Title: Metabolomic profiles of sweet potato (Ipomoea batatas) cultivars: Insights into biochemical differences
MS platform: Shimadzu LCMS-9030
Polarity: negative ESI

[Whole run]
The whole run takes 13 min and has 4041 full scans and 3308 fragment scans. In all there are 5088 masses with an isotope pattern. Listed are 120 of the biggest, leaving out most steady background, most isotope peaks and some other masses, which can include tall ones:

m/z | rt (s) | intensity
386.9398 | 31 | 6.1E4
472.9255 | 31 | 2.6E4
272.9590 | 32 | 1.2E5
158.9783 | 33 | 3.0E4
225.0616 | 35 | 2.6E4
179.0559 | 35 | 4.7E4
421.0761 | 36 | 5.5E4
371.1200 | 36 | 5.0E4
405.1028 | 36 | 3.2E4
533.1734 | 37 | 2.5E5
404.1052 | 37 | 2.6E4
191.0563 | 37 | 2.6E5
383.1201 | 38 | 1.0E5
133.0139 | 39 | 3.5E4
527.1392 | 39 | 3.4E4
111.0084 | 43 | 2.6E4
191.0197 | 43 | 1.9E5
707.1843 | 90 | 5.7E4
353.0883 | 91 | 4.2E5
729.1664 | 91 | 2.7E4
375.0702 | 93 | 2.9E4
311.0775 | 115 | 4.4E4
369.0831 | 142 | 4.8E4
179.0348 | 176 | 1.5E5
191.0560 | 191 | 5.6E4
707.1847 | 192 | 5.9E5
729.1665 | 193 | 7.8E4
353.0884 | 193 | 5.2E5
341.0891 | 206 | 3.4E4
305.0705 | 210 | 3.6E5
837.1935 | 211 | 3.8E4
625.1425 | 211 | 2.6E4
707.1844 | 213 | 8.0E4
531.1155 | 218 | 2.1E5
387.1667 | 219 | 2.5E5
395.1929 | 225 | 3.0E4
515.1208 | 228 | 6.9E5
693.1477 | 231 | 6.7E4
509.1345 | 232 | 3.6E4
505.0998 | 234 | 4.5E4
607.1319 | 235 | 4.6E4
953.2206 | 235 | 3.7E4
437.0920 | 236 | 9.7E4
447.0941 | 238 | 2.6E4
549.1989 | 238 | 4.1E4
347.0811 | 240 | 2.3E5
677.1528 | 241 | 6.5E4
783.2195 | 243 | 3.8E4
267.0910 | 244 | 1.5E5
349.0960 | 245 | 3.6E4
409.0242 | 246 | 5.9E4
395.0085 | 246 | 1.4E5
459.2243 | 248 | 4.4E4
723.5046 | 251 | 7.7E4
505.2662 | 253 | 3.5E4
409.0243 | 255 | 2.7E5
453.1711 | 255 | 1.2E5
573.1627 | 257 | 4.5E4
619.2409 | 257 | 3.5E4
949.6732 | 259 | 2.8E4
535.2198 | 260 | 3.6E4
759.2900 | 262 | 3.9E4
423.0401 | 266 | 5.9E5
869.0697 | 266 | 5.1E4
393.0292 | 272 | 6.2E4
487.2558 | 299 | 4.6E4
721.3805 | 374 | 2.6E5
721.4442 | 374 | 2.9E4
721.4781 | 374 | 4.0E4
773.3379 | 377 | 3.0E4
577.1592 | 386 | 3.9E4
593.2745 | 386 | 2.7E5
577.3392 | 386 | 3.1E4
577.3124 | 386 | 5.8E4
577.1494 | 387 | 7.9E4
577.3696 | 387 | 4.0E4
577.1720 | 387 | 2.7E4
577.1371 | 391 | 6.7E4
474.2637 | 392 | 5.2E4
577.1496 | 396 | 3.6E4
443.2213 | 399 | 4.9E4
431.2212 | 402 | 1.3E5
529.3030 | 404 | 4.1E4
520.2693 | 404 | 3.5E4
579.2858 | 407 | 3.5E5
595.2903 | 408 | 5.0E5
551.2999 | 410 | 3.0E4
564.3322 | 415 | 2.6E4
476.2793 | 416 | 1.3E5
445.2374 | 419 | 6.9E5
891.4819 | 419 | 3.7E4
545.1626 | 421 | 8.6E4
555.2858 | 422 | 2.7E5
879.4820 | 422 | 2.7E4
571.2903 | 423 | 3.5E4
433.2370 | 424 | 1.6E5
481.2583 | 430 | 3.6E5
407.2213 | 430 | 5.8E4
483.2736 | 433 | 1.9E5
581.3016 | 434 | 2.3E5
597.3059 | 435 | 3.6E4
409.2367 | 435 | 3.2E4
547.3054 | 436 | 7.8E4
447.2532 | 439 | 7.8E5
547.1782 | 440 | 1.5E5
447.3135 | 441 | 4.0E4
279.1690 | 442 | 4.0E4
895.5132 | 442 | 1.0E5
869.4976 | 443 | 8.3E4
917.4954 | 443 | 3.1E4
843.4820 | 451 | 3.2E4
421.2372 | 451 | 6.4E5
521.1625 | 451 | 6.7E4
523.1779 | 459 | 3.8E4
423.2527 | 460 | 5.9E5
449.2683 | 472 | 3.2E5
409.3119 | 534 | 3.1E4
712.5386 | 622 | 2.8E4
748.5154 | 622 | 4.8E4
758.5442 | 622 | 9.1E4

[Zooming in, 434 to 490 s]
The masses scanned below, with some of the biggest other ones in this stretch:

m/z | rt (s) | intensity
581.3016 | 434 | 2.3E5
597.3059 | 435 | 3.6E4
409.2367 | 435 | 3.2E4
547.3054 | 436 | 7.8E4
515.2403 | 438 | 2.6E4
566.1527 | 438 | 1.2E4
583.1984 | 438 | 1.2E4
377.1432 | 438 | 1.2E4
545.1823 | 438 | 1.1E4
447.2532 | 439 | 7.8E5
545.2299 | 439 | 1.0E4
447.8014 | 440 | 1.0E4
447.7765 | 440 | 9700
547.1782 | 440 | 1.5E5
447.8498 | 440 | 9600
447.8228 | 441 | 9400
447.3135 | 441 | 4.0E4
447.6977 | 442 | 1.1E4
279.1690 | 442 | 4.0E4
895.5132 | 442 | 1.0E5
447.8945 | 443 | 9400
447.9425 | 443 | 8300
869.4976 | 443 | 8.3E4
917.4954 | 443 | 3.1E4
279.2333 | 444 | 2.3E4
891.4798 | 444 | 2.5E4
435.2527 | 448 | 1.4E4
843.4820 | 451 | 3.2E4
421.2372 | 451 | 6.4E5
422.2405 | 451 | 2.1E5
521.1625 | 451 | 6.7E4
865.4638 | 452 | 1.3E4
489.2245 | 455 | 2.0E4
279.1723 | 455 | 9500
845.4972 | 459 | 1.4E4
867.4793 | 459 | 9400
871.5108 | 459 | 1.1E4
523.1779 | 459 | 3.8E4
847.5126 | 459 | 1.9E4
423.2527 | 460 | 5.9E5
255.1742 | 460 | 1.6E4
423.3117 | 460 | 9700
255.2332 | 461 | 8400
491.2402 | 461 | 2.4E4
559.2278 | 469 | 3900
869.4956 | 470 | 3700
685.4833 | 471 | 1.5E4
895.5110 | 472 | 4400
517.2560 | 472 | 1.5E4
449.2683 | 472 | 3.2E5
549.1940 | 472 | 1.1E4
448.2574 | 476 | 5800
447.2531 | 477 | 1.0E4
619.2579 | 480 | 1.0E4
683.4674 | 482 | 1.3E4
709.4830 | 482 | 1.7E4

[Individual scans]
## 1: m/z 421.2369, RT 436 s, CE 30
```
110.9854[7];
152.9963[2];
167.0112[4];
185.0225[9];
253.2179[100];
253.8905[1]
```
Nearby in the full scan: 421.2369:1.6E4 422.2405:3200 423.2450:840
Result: C20H38O7P-; most likely C20H39O7P as [M-H]-. No structure assigned.
Possible structures for C20H39O7P [M-H]- (probability): CCCCCCC=CCCCCCCCC(=O)OCC(O)COP(=O)(O)OC (in silico) 17%; CCCCCCC=CCCCCCCCC(=O)OC(CO)COP(=O)(O)OC (in silico) 4%; none of these 79%
Fragment ions: 110.9854: CH4O4P-; 167.0112: C4H8O5P-; 185.0225: C4H10O6P-; 253.2179: C16H29O2-

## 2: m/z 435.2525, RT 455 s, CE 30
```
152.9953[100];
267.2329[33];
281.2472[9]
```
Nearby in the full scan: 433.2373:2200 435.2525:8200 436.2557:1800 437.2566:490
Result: C21H40O7P-; most likely C21H41O7P as [M-H]-. No structure assigned.
Fragment ions: 152.9953: C3H6O5P-; 267.2329: C17H31O2-

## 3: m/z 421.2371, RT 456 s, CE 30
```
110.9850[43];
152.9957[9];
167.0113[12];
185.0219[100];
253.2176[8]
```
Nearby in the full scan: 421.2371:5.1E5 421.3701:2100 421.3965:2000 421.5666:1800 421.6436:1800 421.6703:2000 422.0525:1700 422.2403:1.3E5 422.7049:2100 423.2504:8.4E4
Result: The ion is C20H38O7P-. Class: Glycerophospholipids.
Fragment ions: 110.9850: CH4O4P-; 152.9957: C3H6O5P-; 167.0113: C4H8O5P-; 185.0219: C4H10O6P-; 253.2176: C16H29O2-

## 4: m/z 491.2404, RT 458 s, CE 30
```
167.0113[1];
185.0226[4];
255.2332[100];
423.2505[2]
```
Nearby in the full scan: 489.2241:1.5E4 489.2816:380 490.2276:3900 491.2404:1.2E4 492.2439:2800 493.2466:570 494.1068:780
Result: The ion is C21H41NaO9P-. Another ion of the same compound would help confirm this.
Fragment ions: 255.2332: C16H31O2-

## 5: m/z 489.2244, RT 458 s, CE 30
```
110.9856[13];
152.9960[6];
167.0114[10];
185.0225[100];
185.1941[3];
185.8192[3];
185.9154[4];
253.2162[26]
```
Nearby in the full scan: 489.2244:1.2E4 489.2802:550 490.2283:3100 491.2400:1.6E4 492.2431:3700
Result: This mass peaks at the same time as that of scan 1, and the two masses fit one molecule, C20H39O7P, as [M-H]- there and [M-H+HCOONa]- here. So this ion is probably C21H39NaO9P-.
Fragment ions: 253.2162: C16H29O2-

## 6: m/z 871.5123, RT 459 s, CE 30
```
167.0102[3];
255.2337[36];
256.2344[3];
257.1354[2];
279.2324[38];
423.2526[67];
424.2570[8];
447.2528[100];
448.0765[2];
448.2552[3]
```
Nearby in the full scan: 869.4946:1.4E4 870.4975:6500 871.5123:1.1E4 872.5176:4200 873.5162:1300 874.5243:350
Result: Tentative composition C42H81O14P2-. Another ion of the same compound would help confirm this.
Fragment ions: 279.2324: C18H31O2-

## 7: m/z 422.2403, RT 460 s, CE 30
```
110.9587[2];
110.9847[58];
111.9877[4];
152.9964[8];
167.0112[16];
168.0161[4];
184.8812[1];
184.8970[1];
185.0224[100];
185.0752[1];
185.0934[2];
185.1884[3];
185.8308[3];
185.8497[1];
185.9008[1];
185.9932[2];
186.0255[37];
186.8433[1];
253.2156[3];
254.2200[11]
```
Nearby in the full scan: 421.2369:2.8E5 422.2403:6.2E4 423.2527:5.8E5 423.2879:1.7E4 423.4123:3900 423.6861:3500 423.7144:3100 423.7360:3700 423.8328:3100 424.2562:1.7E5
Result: C20H38O7P-; most likely C20H39O7P as [M-H]-. No structure assigned. What was isolated is the M+1 isotope of that ion.

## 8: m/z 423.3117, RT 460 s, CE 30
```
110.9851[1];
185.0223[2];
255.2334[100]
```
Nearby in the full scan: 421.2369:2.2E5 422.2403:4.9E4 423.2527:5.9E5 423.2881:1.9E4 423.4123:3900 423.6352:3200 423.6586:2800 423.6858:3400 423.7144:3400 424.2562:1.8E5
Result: Tentative composition C25H43O5-. The spectrum may be mixed.
Fragment ions: 255.2334: C16H31O2-

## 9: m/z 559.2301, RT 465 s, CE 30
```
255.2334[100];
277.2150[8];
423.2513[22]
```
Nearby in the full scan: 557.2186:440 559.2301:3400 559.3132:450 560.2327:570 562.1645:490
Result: C24H39F3O9P-; most likely C22H39O7P as [M+CF3COO]-. No structure assigned. Another ion of the same compound would help confirm this.
Fragment ions: 255.2334: C16H31O2-; 277.2150: C16H28F3-

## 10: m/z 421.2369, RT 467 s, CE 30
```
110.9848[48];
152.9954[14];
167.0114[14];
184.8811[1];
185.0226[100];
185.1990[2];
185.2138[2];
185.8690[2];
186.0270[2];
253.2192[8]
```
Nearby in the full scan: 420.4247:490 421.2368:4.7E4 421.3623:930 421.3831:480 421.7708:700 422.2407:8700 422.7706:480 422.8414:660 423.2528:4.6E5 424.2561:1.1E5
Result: C20H38O7P-; most likely C20H39O7P as [M-H]-. No structure assigned.
Possible structures for C20H39O7P [M-H]- (probability): CCCCCCC=CCCCCCCCC(=O)OCC(O)COP(=O)(O)OC (in silico) 17%; none of these 83%
Fragment ions: 110.9848: CH4O4P-; 152.9954: C3H6O5P-; 167.0114: C4H8O5P-; 185.0226: C4H10O6P-

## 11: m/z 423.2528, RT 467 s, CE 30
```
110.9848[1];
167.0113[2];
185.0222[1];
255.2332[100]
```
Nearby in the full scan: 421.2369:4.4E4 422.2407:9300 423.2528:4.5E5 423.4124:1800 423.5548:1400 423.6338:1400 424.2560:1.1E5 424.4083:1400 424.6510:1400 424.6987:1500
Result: [M-H]- of C20H41O7P; a weak lead is CCCCCCCCCCCCCCCC(=O)OCC(O)COP(=O)(O)OC or something close to it.
Fragment ions: 255.2332: C16H31O2-

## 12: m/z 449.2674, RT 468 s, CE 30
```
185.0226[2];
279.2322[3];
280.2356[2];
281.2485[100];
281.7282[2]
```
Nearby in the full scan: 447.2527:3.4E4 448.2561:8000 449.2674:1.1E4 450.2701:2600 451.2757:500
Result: C22H42O7P-; most likely C22H43O7P as [M-H]-. No structure assigned. Class: Glycerophospholipids.
Possible structures for C22H43O7P [M-H]- (probability): CCCCCCCCC=CCCCCCCCC(=O)OCC(O)COP(=O)(O)OC 47%; CCCCCCCCC=CCCCCCCCC(=O)OC(CO)COP(=O)(O)OC 17%; (2-methoxy-3-phosphonooxypropyl) (Z)-octadec-9-enoate, CCCCCCCCC=CCCCCCCCC(=O)OCC(COP(=O)(O)O)OC 4%; none of these 32%
Fragment ions: 281.2485: C18H33O2-

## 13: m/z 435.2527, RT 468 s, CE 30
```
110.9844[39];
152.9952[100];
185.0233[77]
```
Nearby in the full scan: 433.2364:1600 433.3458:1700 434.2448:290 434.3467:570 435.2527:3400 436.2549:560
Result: C21H40O7P-; most likely C21H41O7P as [M-H]-. No structure assigned.
Fragment ions: 110.9844: CH4O4P-; 152.9952: C3H6O5P-

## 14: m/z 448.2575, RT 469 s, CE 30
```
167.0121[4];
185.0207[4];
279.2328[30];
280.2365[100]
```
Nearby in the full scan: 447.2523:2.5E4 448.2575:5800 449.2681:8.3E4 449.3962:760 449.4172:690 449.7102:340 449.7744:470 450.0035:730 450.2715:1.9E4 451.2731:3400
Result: Tentative composition C22H40O7P-. What was isolated is the M+1 isotope of that ion.

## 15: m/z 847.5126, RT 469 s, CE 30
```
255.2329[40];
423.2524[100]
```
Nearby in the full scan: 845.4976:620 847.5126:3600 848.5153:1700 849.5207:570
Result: Appears at about the same time as scan 11, and the two masses fit one molecule, C20H41O7P, as [M-H]- there and [2M-H]- here. That would make the ion C40H81O14P2-.
Fragment ions: 255.2329: C16H31O2-

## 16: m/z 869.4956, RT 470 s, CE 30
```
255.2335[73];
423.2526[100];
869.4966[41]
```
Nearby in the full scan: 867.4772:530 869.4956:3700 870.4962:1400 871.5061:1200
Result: Probably PI 34:2, C43H79O13P, as [M+Cl]-. Another ion of the same compound would help confirm this.
Fragment ions: 255.2335: C16H31O2-; 869.4966: C43H79ClO13P- precursor

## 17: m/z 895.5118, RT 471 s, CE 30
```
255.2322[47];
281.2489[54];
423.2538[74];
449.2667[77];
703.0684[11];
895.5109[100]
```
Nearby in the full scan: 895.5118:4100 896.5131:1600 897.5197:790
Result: C44H81O14P2-; most likely C22H41O7P as [2M-H]-. No structure assigned. Another ion of the same compound would help confirm this.
Fragment ions: 255.2322: C16H31O2-; 281.2489: C18H33O2-; 423.2538: C27H35O4-; 449.2667: C22H42O7P-; 895.5109: C44H81O14P2- precursor

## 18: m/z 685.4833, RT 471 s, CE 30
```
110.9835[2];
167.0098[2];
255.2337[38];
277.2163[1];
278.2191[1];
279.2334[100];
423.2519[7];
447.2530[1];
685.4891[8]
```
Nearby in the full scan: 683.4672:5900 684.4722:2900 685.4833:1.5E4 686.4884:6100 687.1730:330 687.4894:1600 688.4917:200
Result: C38H70O8P-; most likely C38H71O8P as [M-H]-. No structure assigned. Class: Glycerophospholipids.
Possible structures for C38H71O8P [M-H]- (probability): CCCCCC=CCC=CCCCCCCCC(=O)OCC(COP(=O)(O)OC)OC(=O)CCCCCCCCCCCCCCC (in silico) 13%; CCCCCCC=CCCCCCCCC(=O)OCC(COP(=O)(O)OC)OC(=O)CCCCCCCC=CCCCCCCCC 11%; CCCCCCCC=CCCCCCCCC(=O)OCC(COP(=O)(O)OC)OC(=O)CCCCCCCC=CCCCCCCC 4%; none of these 72%
Fragment ions: 255.2337: C16H31O2-; 279.2334: C18H31O2-; 423.2519: C20H40O7P-

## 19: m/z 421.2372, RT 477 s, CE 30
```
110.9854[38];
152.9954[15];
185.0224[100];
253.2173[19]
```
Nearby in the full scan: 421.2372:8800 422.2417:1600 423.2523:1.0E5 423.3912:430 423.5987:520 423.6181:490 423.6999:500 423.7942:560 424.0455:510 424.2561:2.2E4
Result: C20H38O7P-; most likely C20H39O7P as [M-H]-. No structure assigned. Class: Glycerophospholipids.
Possible structures for C20H39O7P [M-H]- (probability): CCCCCCC=CCCCCCCCC(=O)OCC(O)COP(=O)(O)OC (in silico) 17%; none of these 83%
Fragment ions: 110.9854: CH4O4P-; 152.9954: C3H6O5P-; 185.0224: C4H10O6P-; 253.2173: C16H29O2-

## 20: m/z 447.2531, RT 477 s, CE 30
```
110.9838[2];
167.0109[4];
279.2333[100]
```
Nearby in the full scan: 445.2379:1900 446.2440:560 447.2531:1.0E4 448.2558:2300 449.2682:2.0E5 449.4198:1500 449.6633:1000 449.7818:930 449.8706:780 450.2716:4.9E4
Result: [M-H]- of C22H41O7P; a weak lead is CCCCCC=CCC=CCCCCCCCC(=O)OCC(O)COP(=O)(O)OC or something close to it.
Fragment ions: 167.0109: C4H8O5P-; 279.2333: C18H31O2-

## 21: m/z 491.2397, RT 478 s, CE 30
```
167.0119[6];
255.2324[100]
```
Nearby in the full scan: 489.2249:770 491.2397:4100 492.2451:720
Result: Elutes with scan 11, and together they fit one molecule, C20H41O7P, as [M-H]- there and [M-H+HCOONa]- here. That would make the ion C21H41NaO9P-.
Fragment ions: 255.2324: C16H31O2-

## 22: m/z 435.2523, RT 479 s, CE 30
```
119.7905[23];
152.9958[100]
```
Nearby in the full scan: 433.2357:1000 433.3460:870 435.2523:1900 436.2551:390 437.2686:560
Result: C21H40O7P-; most likely C21H41O7P as [M-H]-. No structure assigned. A better scan would help confirm this.
Fragment ions: 152.9958: C3H6O5P-

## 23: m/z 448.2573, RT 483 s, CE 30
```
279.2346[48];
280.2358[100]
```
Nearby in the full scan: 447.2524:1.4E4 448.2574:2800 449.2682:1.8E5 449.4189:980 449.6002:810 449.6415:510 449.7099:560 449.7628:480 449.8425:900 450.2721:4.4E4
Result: Tentative composition C22H40O7P-. What was isolated is the M+1 isotope of that ion.

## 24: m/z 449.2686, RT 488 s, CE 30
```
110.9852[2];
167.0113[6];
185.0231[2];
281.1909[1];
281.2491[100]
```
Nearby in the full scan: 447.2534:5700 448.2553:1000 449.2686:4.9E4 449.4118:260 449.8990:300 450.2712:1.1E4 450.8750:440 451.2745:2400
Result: C22H42O7P-; most likely C22H43O7P as [M-H]-. No structure assigned.
Possible structures for C22H43O7P [M-H]- (probability): CCCCCCCCC=CCCCCCCCC(=O)OCC(O)COP(=O)(O)OC 47%; CCCCCCCCC=CCCCCCCCC(=O)OC(CO)COP(=O)(O)OC 17%; (2-methoxy-3-phosphonooxypropyl) (Z)-octadec-9-enoate, CCCCCCCCC=CCCCCCCCC(=O)OCC(COP(=O)(O)O)OC 4%; none of these 32%
Fragment ions: 167.0113: C4H8O5P-; 281.2491: C18H33O2-

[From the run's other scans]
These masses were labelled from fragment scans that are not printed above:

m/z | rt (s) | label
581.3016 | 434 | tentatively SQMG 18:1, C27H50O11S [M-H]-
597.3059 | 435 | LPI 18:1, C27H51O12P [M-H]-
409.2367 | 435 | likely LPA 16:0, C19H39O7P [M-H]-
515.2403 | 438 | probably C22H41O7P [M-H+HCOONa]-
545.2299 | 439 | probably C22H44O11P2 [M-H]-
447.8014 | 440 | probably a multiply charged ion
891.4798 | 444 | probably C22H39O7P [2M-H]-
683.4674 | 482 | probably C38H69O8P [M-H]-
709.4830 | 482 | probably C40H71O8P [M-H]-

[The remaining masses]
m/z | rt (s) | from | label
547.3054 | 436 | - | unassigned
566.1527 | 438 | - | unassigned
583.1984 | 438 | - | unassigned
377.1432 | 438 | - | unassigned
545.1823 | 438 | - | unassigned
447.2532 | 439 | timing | probably [M-H]- of the molecule that gives 515.2403 (C22H41O7P)
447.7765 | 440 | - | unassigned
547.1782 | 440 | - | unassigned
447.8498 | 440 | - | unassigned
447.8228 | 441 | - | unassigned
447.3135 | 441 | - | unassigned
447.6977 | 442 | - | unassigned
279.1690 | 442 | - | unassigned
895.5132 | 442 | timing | probably [2M-H]- of the molecule that gives 515.2403 (C22H41O7P)
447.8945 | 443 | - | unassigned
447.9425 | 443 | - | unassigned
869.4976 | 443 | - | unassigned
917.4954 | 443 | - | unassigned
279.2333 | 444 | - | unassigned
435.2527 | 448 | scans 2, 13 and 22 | probably C21H41O7P [M-H]-
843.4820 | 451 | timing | probably [2M-H]- of the molecule that gives 421.2372 (C20H39O7P)
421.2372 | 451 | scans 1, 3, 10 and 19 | probably C20H39O7P [M-H]-
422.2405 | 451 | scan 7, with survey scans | probably an isotope peak of 421.2372
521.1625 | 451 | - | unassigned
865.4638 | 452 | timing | probably [2M+Na-2H]- of the molecule that gives 421.2372 (C20H39O7P)
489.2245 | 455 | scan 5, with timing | probably [M-H+HCOONa]- of the molecule that gives 421.2372 (C20H39O7P)
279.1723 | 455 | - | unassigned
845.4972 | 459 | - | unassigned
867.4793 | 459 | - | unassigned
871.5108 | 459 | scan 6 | tentatively C42H81O14P2-
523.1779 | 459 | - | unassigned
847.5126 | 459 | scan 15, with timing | probably [2M-H]- of the molecule that gives 423.2527 (tentatively CCCCCCCCCCCCCCCC(=O)OCC(O)COP(=O)(O)OC or an isomer)
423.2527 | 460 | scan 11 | tentatively CCCCCCCCCCCCCCCC(=O)OCC(O)COP(=O)(O)OC or an isomer, C20H41O7P [M-H]-
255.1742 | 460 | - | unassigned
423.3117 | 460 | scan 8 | tentatively C25H43O5- (the spectrum may be mixed)
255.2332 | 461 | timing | probably an in-source fragment of the molecule that gives 423.2527 (tentatively CCCCCCCCCCCCCCCC(=O)OCC(O)COP(=O)(O)OC or an isomer)
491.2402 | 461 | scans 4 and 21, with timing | probably [M-H+HCOONa]- of the molecule that gives 423.2527 (tentatively CCCCCCCCCCCCCCCC(=O)OCC(O)COP(=O)(O)OC or an isomer)
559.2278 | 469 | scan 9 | probably C22H39O7P [M+CF3COO]-
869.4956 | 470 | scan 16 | likely PI 34:2, C43H79O13P [M+Cl]-
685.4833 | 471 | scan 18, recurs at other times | probably C38H71O8P [M-H]- (perhaps background, or a peak's tail)
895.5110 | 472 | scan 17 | probably C22H41O7P [2M-H]-
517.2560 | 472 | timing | probably [M-H+HCOONa]- of the molecule that gives 449.2683 (C22H43O7P)
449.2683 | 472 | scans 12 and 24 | probably C22H43O7P [M-H]-
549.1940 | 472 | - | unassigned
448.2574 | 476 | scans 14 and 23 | perhaps an isotope peak of C22H40O7P-
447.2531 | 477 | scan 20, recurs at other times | tentatively CCCCCC=CCC=CCCCCCCCC(=O)OCC(O)COP(=O)(O)OC or an isomer, C22H41O7P [M-H]- (perhaps background, or a peak's tail)
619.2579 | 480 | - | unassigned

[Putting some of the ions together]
- At 438 s, 3 masses probably come from one molecule, C22H41O7P: 515.2403 [M-H+HCOONa]-, 447.2532 [M-H]- and 895.5132 [2M-H]-.
- At 451 s, 4 masses probably come from one molecule, C20H39O7P: 421.2372 [M-H]-, 489.2245 [M-H+HCOONa]-, 843.4820 [2M-H]- and 865.4638 [2M+Na-2H]-.
- At 460 s, 4 masses probably come from one molecule, tentatively CCCCCCCCCCCCCCCC(=O)OCC(O)COP(=O)(O)OC or an isomer (C20H41O7P): 423.2527 [M-H]-, 491.2402 [M-H+HCOONa]-, 847.5126 [2M-H]- and 255.2332 fragment.
- At 472 s, 2 masses probably come from one molecule, C22H43O7P: 449.2683 [M-H]- and 517.2560 [M-H+HCOONa]-.